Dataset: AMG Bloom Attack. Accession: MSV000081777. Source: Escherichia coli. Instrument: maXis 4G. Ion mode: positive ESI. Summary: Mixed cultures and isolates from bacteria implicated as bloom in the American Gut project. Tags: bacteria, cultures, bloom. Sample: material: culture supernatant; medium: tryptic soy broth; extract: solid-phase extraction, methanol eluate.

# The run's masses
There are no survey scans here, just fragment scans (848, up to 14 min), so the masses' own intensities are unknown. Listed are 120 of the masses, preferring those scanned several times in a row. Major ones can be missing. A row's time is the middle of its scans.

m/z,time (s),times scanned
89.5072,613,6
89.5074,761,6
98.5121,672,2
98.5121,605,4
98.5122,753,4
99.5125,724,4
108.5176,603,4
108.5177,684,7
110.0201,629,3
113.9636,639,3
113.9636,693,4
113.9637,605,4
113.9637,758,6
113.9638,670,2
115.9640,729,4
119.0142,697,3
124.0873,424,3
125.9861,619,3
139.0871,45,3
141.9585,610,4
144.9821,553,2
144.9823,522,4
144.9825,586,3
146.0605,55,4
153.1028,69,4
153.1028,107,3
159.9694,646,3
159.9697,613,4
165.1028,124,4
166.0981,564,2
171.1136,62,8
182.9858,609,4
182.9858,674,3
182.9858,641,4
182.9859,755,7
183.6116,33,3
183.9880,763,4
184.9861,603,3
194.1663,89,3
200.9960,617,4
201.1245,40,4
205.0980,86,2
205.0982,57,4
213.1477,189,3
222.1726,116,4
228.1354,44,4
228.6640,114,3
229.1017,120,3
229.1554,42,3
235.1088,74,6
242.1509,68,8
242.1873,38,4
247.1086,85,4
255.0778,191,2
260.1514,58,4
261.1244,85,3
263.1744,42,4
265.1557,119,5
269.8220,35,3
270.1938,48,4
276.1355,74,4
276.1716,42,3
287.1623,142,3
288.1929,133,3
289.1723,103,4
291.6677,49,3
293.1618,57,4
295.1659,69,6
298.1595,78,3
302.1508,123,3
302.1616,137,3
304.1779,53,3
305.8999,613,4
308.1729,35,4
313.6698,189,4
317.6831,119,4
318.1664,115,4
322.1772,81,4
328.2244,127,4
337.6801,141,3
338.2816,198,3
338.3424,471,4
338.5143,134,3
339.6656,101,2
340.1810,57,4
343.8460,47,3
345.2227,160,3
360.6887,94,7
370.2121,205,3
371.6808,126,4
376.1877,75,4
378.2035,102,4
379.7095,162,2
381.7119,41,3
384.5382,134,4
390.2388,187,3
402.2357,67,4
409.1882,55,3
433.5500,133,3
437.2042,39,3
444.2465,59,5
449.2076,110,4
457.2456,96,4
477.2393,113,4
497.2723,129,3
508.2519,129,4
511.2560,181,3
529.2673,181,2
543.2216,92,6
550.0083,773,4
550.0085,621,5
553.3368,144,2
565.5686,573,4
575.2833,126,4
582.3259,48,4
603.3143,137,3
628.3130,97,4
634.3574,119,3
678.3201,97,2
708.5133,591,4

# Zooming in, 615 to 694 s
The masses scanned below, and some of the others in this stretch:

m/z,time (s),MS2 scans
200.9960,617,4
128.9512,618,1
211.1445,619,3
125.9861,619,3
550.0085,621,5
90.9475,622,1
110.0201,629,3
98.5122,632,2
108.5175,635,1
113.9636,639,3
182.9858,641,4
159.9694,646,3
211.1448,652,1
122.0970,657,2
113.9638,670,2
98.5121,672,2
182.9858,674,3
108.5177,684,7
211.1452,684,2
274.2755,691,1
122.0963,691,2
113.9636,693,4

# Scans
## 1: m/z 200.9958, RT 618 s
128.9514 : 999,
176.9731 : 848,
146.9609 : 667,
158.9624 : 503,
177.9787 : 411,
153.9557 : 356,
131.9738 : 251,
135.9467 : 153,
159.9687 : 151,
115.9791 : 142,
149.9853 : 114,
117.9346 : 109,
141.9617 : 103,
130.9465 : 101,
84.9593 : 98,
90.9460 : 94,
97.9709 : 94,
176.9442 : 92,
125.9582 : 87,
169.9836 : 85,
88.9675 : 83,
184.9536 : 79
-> Reads as inorganic or metal-containing ion. (p = 0.80)

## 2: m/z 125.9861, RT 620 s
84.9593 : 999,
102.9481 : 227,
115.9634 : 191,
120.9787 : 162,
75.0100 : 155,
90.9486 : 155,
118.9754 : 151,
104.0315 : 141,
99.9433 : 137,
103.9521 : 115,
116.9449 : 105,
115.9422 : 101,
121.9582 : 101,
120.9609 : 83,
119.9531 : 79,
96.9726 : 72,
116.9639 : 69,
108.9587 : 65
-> Reads as inorganic or metal-containing ion. This scan alone may not settle the call. (p = 0.78)

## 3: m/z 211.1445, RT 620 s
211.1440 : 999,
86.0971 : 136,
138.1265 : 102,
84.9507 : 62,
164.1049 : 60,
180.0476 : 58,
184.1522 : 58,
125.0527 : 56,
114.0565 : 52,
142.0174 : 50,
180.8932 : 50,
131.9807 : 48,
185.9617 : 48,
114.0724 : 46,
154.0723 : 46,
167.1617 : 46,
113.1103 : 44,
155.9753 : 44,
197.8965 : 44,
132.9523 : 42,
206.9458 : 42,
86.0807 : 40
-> Tentative composition C11H19N2O2+.

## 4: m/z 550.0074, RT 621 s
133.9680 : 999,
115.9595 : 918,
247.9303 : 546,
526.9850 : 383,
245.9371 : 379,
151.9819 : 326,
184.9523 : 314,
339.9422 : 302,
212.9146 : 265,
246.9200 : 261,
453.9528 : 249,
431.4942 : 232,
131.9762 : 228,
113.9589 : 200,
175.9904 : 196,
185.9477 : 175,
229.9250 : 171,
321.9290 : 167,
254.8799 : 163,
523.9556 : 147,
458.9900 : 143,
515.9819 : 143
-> Reads as inorganic or metal-containing ion. This scan alone may not settle the call. (p = 0.72)

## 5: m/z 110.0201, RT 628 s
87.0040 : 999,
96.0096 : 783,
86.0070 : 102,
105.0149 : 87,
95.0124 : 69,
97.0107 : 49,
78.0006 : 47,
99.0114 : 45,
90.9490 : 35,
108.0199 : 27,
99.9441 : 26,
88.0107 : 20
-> Reads as inorganic or metal-containing ion. This scan alone may not settle the call. (p = 0.80)

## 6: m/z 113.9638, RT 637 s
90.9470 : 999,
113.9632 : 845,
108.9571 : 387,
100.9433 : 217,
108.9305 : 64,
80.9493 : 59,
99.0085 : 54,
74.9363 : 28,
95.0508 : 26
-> Reads as iron adduct ion (FeC2H4NO+). (p = 0.96)

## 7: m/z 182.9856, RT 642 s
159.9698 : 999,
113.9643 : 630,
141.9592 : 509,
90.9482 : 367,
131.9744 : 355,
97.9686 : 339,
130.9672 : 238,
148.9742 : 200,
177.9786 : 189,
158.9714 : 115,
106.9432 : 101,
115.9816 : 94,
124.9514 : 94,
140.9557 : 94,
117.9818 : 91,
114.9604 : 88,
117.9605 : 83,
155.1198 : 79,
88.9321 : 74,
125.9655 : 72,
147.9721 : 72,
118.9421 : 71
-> Reads as inorganic or metal-containing ion. (p = 0.80)

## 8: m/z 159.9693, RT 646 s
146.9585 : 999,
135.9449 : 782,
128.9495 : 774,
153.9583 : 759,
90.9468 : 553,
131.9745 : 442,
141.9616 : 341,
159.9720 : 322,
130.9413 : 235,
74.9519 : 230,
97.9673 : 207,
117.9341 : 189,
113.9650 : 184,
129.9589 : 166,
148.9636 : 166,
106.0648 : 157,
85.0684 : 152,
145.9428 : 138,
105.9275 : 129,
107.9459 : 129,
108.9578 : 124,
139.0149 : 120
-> Reads as inorganic or metal-containing ion. (p = 0.80)

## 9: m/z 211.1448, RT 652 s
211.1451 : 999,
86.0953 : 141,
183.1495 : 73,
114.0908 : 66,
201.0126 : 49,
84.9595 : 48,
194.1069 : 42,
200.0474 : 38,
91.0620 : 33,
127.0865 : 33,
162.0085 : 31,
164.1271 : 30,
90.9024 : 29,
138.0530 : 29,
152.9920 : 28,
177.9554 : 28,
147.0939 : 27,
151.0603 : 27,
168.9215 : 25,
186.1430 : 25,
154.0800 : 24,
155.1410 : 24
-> Tentative composition C11H19N2O2+.

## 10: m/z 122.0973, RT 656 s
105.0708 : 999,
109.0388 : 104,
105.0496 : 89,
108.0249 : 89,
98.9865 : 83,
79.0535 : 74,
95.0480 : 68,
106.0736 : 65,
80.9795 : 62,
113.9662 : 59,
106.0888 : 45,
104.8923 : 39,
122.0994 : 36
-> Ion formula C8H12N+; adduct and structure open. This scan alone may not settle the call. (p = 0.98).
Peaks:
- m/z 79.0535 C6H7+
- m/z 105.0708 C8H9+

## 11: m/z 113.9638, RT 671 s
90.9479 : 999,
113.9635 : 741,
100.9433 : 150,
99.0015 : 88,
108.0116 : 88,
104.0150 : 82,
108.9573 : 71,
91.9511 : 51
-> Reads as inorganic or metal-containing ion. (p = 0.80)

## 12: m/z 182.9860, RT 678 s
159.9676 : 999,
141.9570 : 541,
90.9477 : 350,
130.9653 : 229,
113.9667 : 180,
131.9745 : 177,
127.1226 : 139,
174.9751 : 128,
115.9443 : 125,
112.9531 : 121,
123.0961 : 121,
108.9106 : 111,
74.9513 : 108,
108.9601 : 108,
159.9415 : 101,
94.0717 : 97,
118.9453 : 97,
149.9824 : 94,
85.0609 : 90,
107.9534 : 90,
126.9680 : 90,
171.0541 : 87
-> Tentative composition C9H4NaOS+. This scan alone may not settle the call. Some main peaks are unassigned, so the spectrum may be mixed.

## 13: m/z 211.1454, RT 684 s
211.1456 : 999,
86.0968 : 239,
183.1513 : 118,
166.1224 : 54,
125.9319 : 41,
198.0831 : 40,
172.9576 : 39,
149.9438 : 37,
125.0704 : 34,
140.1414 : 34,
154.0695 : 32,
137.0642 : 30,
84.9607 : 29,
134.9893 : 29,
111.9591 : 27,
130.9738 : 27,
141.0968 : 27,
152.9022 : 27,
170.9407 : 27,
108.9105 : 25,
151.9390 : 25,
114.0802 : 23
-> Tentative composition C11H19N2O2+.

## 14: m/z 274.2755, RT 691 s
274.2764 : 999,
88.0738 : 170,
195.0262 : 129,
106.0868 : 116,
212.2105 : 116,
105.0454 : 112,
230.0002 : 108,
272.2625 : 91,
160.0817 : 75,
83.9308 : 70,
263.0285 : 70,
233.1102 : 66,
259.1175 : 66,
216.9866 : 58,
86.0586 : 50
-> Ion formula C16H36NO2+; adduct and structure open. This scan alone may not settle the call.

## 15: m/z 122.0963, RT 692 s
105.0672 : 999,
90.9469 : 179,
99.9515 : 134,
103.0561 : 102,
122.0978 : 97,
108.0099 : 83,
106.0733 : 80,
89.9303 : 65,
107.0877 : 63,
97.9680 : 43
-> Ion formula C8H12N+; adduct and structure open. This scan alone may not settle the call.

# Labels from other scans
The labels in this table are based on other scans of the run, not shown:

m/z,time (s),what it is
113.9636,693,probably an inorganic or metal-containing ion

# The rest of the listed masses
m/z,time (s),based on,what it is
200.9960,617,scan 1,probably an inorganic or metal-containing ion
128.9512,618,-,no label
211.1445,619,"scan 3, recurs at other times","tentatively C11H19N2O2+ (perhaps background, or a peak's tail)"
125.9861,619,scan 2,probably an inorganic or metal-containing ion
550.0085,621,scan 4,probably an inorganic or metal-containing ion
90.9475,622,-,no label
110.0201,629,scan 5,probably an inorganic or metal-containing ion
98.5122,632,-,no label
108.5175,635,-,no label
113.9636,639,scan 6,probably an iron adduct ion
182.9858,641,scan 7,probably an inorganic or metal-containing ion
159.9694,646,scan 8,probably an inorganic or metal-containing ion
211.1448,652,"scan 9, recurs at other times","tentatively C11H19N2O2+ (perhaps background, or a peak's tail)"
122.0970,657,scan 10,probably C8H12N+
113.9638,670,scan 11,probably an inorganic or metal-containing ion
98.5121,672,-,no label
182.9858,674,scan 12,tentatively C9H4NaOS+ (the spectrum may be mixed)
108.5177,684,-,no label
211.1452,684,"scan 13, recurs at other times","tentatively C11H19N2O2+ (perhaps background, or a peak's tail)"
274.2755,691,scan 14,probably C16H36NO2+
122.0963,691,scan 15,probably C8H12N+